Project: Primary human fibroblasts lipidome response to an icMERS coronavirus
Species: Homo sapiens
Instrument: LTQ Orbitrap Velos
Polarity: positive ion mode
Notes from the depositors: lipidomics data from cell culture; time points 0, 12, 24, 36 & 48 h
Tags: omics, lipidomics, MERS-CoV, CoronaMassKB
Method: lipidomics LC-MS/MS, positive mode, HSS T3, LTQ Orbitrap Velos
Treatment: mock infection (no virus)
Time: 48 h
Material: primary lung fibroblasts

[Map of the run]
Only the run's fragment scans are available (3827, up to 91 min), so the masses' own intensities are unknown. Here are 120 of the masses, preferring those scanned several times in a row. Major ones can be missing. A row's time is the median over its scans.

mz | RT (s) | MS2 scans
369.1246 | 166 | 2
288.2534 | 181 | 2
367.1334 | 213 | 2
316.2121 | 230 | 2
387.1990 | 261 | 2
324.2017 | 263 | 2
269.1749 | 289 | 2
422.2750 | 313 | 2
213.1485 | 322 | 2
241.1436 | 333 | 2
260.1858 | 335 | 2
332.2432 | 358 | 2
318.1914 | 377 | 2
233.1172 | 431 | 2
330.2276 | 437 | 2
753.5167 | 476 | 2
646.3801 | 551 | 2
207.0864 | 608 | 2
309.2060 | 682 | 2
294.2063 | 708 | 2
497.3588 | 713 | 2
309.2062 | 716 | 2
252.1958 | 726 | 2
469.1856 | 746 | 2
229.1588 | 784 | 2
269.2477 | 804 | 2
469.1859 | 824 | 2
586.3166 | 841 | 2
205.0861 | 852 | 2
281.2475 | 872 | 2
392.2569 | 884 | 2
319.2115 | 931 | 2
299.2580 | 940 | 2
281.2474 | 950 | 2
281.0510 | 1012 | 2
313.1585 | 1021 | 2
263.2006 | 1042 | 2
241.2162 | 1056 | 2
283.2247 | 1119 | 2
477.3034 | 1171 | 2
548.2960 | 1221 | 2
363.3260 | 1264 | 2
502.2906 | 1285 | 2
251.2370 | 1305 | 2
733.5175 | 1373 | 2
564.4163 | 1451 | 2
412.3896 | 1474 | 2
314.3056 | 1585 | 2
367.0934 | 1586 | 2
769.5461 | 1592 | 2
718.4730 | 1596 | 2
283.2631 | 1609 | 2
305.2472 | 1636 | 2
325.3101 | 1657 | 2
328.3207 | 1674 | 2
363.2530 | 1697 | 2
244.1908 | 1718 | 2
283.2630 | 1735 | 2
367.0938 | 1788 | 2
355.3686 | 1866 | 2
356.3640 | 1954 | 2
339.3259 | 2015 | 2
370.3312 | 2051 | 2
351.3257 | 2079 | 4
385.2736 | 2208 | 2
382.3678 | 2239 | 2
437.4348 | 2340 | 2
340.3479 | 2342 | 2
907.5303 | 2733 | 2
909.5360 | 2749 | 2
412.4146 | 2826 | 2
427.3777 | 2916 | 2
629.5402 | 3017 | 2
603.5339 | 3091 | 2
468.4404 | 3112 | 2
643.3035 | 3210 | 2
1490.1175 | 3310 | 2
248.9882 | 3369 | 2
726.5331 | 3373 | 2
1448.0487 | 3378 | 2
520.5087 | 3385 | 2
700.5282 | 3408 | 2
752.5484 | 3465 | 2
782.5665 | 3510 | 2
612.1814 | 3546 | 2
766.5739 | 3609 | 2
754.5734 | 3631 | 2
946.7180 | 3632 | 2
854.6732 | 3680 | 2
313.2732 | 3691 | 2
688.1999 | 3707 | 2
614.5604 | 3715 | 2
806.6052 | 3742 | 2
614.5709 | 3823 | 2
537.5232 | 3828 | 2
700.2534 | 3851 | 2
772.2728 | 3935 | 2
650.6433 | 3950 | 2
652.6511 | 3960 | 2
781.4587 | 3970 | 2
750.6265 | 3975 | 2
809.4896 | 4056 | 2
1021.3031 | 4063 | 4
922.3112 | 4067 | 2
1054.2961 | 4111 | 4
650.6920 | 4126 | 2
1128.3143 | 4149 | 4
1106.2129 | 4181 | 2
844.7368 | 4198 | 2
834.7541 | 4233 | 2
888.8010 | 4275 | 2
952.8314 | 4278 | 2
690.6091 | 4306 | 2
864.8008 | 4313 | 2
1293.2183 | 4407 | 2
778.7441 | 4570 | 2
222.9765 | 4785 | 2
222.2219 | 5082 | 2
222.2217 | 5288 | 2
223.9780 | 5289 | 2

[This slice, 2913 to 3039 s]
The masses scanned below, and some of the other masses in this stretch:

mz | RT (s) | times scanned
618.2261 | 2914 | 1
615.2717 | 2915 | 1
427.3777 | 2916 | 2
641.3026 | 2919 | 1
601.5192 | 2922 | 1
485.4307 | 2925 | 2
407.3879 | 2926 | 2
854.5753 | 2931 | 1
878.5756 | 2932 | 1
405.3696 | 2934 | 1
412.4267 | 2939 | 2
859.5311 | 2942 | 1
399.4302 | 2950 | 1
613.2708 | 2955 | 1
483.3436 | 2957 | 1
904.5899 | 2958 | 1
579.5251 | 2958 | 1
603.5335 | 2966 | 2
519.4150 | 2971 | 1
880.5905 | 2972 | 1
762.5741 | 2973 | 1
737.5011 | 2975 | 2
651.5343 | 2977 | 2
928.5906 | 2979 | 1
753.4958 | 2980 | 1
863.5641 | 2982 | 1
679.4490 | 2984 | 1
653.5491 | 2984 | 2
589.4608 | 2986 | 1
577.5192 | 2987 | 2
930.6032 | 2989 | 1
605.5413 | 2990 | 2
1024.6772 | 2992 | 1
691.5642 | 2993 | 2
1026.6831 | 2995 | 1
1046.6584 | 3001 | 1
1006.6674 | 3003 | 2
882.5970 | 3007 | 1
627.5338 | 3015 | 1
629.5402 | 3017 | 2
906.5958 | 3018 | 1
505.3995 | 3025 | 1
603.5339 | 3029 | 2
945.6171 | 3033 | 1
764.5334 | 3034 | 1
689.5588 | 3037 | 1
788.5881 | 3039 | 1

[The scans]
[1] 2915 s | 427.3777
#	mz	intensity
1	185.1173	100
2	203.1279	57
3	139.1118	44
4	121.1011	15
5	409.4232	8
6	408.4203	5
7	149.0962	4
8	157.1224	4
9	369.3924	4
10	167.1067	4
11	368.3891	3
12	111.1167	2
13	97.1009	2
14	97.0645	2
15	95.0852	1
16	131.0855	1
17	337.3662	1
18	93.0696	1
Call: Likely formula C26H50O4 ([M+H]+, ion C26H51O4+). Class: Fatty Acyls.
Chance of each structure for C26H50O4 [M+H]+: 22% bis (2ethylhexyl) sebacate, CCCCC(CC)COC(=O)CCCCCCCCC(=O)OCC(CC)CCCC | 9% Dioctyl sebacate, CCCCCCCCOC(=O)CCCCCCCCC(=O)OCCCCCCCC | 69% something else
Peak assignments: 121.1011 C9H13+ | 139.1118 C9H15O+ | 149.0962 C10H13O+ | 185.1173 C10H17O3+ | 203.1279 C10H19O4+

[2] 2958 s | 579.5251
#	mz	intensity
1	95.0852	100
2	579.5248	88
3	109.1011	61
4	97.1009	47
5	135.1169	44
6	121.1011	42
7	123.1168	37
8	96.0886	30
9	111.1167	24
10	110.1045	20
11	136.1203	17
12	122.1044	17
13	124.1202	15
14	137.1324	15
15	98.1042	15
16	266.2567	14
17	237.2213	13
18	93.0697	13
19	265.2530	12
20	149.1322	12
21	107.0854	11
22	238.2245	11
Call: Fragments with one fitting formula: 149.1322 C11H17+, 137.1324 C10H17+, 135.1169 C10H15+, 123.1168 C9H15+, 121.1011 C9H13+, 111.1167 C8H15+, 109.1011 C8H13+, 107.0854 C8H11+, 97.1009 C7H13+, 95.0852 C7H11+, 93.0697 C7H9+. Tentative formulas, best first: C39H67N2O+ 0.09.

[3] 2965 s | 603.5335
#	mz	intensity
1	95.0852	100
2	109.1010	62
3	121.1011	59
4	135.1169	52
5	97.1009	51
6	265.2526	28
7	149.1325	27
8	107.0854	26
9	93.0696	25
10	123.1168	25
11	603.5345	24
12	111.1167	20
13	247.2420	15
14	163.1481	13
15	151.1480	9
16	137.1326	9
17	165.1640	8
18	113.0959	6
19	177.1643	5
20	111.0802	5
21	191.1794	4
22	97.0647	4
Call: Likely formula C39H72O5 ([M+H-H2O]+, ion C39H71O4+). Class: Glycerolipids.
Peak assignments: 93.0696 C7H9+ | 95.0852 C7H11+ | 97.1009 C7H13+ | 107.0854 C8H11+ | 109.1010 C8H13+ | 111.0802 C7H11O+ | 111.1167 C8H15+ | 113.0959 C7H13O+ | 121.1011 C9H13+ | 123.1168 C9H15+ | 135.1169 C10H15+ | 137.1326 C10H17+ | 149.1325 C11H17+ | 151.1480 C11H19+ | 163.1481 C12H19+ | 165.1640 C12H21+ | 177.1643 C13H21+ | 247.2420 C18H31+ | 265.2526 C18H33O+ | 603.5345 precursor

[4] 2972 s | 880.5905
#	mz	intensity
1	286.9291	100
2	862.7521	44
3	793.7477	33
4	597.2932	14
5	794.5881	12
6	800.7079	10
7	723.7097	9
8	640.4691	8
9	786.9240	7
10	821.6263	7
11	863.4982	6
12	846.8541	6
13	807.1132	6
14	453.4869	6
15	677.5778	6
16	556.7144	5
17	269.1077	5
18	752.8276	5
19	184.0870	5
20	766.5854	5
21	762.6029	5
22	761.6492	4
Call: Ion formula probably C45H87NO13P+.

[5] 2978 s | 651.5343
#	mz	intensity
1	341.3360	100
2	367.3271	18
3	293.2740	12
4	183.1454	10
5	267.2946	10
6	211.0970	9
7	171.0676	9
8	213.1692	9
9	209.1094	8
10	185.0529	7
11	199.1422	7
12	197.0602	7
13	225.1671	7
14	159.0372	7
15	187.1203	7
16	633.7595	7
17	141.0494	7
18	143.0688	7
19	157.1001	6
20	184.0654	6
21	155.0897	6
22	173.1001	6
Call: Ion formula C43H71O4+; adduct and structure open. A better scan would help confirm this. Some main peaks are unassigned, so the spectrum may be mixed.

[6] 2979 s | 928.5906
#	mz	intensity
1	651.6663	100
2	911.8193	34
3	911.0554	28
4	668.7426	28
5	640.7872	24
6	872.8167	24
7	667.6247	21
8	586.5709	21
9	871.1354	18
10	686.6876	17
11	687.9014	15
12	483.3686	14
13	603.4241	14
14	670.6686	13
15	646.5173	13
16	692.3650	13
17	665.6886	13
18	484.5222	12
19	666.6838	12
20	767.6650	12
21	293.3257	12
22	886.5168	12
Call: Ion formula probably C49H87NO13P+. Some main peaks are unassigned, so the spectrum may be mixed.

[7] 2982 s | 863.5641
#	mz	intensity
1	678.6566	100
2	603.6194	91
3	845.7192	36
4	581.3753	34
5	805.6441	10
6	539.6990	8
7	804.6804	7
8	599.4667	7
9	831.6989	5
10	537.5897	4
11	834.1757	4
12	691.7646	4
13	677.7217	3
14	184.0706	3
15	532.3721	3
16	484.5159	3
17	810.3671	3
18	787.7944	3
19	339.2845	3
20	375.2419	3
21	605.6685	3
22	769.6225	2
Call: Ion formula probably C45H84O13P+. Some main peaks are unassigned, so the spectrum may be mixed.

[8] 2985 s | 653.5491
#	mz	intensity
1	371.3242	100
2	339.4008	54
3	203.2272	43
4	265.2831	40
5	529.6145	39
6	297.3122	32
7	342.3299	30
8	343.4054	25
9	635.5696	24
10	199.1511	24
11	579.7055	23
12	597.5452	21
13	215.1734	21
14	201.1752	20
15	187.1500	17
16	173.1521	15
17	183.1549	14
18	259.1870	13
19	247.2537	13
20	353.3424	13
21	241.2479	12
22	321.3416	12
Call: Ion formula C43H73O4+; adduct and structure open. A better scan would help confirm this. Some main peaks are unassigned, so the spectrum may be mixed.

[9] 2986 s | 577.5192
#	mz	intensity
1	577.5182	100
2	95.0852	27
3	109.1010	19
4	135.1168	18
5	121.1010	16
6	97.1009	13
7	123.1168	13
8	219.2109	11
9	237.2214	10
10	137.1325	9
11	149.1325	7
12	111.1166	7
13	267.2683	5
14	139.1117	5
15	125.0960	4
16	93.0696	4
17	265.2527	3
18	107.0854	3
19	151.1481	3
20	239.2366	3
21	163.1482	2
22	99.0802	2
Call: Ion formula C37H69O4+; adduct and structure open. Class: Glycerolipids.
Peak assignments: 93.0696 C7H9+ | 95.0852 C7H11+ | 97.1009 C7H13+ | 99.0802 C6H11O+ | 107.0854 C8H11+ | 109.1010 C8H13+ | 111.1166 C8H15+ | 121.1010 C9H13+ | 123.1168 C9H15+ | 125.0960 C8H13O+ | 135.1168 C10H15+ | 137.1325 C10H17+ | 139.1117 C9H15O+ | 149.1325 C11H17+ | 151.1481 C11H19+ | 163.1482 C12H19+ | 219.2109 C16H27+ | 237.2214 C16H29O+ | 239.2366 C16H31O+ | 265.2527 C18H33O+ | 267.2683 C18H35O+ | 577.5182 precursor

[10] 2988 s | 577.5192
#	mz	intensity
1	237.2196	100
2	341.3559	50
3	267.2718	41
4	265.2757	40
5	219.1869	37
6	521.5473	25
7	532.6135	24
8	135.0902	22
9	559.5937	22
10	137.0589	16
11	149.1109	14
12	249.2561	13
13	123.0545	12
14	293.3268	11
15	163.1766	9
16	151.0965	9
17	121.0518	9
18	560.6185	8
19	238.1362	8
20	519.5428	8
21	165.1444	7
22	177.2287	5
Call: Ion formula C37H69O4+; adduct and structure open. A better scan would help confirm this.

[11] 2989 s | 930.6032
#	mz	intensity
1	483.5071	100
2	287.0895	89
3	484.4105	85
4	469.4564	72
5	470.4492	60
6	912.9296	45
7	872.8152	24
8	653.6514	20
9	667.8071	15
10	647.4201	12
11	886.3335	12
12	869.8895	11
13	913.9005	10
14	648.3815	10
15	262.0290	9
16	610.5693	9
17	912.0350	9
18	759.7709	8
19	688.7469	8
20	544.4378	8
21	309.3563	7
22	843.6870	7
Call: Ion formula probably C49H89NO13P+. This ion alone may not settle the call.
Peak assignments: 287.0895 C9H20O8P+ | 544.4378 C34H58NO4+

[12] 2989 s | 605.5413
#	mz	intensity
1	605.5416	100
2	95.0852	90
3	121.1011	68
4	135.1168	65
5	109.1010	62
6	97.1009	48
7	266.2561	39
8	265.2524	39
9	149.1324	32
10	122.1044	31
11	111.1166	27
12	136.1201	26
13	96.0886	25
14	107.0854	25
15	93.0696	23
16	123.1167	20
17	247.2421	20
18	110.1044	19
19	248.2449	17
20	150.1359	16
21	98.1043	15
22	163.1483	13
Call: Fragments with one fitting formula: 163.1483 C12H19+, 149.1324 C11H17+, 135.1168 C10H15+, 123.1167 C9H15+, 121.1011 C9H13+, 111.1166 C8H15+, 109.1010 C8H13+, 107.0854 C8H11+, 97.1009 C7H13+, 95.0852 C7H11+, 93.0696 C7H9+.

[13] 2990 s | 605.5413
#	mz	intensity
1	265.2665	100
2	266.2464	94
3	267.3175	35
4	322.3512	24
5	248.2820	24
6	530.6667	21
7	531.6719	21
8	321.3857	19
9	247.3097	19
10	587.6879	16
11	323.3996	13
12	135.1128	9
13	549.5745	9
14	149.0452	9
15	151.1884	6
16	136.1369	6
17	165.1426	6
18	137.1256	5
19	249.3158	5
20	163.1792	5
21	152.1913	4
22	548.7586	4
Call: Ion formula probably C39H71O4+. The selected precursor is its M+2 isotope peak.

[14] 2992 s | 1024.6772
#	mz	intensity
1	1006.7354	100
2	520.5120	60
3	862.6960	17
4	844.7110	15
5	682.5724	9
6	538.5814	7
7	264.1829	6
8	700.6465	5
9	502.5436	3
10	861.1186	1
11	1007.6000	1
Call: Ion formula probably C52H98NO18+. Some main peaks are unassigned, so the spectrum may be mixed.

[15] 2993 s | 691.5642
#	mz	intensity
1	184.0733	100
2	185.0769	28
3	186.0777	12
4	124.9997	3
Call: Ion formula probably C38H78N2O6P+. The selected precursor is its M+2 isotope peak.

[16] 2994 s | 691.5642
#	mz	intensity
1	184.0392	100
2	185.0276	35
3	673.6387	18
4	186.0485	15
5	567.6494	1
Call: Ion formula probably C38H78N2O6P+. The selected precursor is its M+2 isotope peak.

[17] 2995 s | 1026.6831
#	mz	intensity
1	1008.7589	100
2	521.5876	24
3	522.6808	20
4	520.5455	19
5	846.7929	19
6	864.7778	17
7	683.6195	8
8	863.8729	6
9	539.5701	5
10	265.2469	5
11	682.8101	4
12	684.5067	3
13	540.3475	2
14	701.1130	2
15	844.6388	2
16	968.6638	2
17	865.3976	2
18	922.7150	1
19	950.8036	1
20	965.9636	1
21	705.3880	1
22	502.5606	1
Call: Ion formula probably C52H98NO18+. The selected precursor is its M+2 isotope peak.

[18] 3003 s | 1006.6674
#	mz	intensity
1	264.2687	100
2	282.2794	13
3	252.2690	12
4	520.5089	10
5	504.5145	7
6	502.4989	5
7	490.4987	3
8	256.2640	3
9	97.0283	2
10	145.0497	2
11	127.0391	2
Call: Likely formula C52H97NO18 ([M+H-H2O]+, ion C52H96NO17+). Class: Sphingolipids.
Chance of each structure for C52H97NO18 [M+H-H2O]+: 24% CCCCCCCCCCCCCC=CC(O)C(COC1OC(CO)C(OC2OC(CO)C(OC3OC(CO)C(O)C(O)C3O)C(O)C2O)C(O)C1O)NC(=O)CCCCCCCCCCCCCCC | 6% iGb3Cer d18:1/16:0, CCCCCCCCCCCCCC=CC(O)C(COC1OC(CO)C(OC2OC(CO)C(O)C(OC3OC(CO)C(O)C(O)C3O)C2O)C(O)C1O)NC(=O)CCCCCCCCCCCCCCC | 4% CCCCCCCCCCCCCC=CC(O)C(COC1OC(COC2OC(COC3OC(CO)C(O)C(O)C3O)C(O)C(O)C2O)C(O)C(O)C1O)NC(=O)CCCCCCCCCCCCCCC | 66% something else
Peak assignments: 252.2690 C17H34N+ | 264.2687 C18H34N+ | 282.2794 C18H36NO+ | 502.4989 C34H64NO+ | 504.5145 C34H66NO+

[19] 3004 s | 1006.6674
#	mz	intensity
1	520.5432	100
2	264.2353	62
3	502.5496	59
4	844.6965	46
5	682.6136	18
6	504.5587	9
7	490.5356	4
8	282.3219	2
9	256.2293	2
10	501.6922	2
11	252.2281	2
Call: Ion formula C52H96NO17+; adduct and structure open. A better scan would help confirm this. Some main peaks are unassigned, so the spectrum may be mixed.

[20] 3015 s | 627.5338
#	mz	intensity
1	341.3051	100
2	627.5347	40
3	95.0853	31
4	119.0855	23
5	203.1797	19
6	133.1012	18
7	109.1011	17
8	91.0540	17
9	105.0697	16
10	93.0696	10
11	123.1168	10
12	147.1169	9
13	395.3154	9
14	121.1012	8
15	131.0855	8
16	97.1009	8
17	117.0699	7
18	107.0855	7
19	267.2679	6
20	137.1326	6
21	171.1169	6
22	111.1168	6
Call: Ion formula probably C41H71O4+.
Peak assignments: 91.0540 C7H7+ | 93.0696 C7H9+ | 95.0853 C7H11+ | 97.1009 C7H13+ | 105.0697 C8H9+ | 107.0855 C8H11+ | 109.1011 C8H13+ | 111.1168 C8H15+ | 117.0699 C9H9+ | 119.0855 C9H11+ | 121.1012 C9H13+ | 123.1168 C9H15+ | 131.0855 C10H11+ | 133.1012 C10H13+ | 137.1326 C10H17+ | 147.1169 C11H15+ | 171.1169 C13H15+ | 203.1797 C15H23+ | 267.2679 C18H35O+ | 341.3051 C21H41O3+ | 395.3154 C24H43O4+ | 627.5347 precursor

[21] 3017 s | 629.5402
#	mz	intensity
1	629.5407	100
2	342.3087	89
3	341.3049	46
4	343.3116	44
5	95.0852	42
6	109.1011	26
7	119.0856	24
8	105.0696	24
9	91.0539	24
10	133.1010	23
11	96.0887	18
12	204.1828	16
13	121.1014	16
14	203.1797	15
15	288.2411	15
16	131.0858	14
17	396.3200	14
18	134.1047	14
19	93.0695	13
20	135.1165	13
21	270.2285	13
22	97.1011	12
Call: Ion formula probably C41H71O4+. Class: Glycerolipids. The selected precursor is its M+2 isotope peak.

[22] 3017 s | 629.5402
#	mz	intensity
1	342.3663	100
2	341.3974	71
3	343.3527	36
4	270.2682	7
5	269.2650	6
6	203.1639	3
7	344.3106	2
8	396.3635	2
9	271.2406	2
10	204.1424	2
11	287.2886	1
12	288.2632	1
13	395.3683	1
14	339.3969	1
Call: Ion formula probably C41H71O4+. The selected precursor is its M+2 isotope peak.

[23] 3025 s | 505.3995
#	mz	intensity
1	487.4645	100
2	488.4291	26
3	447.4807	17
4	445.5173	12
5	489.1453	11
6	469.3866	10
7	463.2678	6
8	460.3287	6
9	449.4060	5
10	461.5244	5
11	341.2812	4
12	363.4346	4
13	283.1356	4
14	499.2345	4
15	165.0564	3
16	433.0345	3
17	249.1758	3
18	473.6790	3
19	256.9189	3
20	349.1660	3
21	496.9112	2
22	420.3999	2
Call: Ion formula C30H53N2O4+; adduct and structure open. A better scan would help confirm this.

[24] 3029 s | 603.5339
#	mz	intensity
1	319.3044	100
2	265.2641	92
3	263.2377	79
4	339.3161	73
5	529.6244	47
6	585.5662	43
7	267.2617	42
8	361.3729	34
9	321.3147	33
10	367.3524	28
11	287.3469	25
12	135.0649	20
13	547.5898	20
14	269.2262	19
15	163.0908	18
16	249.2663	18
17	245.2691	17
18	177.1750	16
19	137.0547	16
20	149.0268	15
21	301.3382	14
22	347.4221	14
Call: Ion formula probably C39H71O4+.

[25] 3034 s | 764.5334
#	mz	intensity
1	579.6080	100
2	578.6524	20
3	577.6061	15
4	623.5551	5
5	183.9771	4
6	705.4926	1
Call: Ion formula probably C40H77NO10P+. The selected precursor is its M+2 isotope peak.

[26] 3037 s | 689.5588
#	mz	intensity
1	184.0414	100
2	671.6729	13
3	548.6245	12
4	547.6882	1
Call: Ion formula C38H78N2O6P+; adduct and structure open. A better scan would help confirm this.

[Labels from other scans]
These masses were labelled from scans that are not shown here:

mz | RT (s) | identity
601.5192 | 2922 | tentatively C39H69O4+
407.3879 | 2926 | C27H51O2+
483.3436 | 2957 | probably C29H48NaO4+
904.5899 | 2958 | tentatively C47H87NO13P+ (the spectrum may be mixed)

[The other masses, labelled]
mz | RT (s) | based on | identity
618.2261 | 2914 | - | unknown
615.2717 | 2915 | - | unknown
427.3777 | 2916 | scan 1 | probably C26H50O4 [M+H]+
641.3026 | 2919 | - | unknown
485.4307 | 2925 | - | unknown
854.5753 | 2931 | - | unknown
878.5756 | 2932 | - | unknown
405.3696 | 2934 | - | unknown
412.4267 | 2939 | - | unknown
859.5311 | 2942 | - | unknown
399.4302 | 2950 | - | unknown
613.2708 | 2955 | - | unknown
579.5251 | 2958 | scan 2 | unknown
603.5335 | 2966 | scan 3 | probably C39H72O5 [M+H-H2O]+
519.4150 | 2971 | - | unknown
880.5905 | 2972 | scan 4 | tentatively C45H87NO13P+
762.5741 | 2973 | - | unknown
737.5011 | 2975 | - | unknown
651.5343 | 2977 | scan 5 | probably C43H71O4+ (the spectrum may be mixed)
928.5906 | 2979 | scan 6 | tentatively C49H87NO13P+ (the spectrum may be mixed)
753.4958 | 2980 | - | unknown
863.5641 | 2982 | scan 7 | tentatively C45H84O13P+ (the spectrum may be mixed)
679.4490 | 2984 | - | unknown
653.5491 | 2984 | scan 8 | probably C43H73O4+ (the spectrum may be mixed)
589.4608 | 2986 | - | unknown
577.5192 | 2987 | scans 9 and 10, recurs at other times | C37H69O4+ (perhaps background, or a peak's tail)
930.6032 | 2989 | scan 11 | tentatively C49H89NO13P+
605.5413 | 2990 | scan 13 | perhaps an isotope peak of C39H71O4+
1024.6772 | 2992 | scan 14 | tentatively C52H98NO18+ (the spectrum may be mixed)
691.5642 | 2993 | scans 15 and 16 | perhaps an isotope peak of C38H78N2O6P+
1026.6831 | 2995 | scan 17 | perhaps an isotope peak of C52H98NO18+
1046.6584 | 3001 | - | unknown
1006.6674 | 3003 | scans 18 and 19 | probably C52H97NO18 [M+H-H2O]+
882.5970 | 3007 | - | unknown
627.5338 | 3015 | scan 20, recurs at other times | tentatively C41H71O4+ (perhaps background, or a peak's tail)
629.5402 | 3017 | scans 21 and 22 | perhaps an isotope peak of C41H71O4+
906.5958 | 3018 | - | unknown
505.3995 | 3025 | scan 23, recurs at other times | probably C30H53N2O4+ (perhaps background, or a peak's tail)
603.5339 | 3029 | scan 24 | tentatively C39H71O4+
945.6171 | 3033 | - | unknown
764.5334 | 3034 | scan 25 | perhaps an isotope peak of C40H77NO10P+
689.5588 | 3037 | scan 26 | probably C38H78N2O6P+
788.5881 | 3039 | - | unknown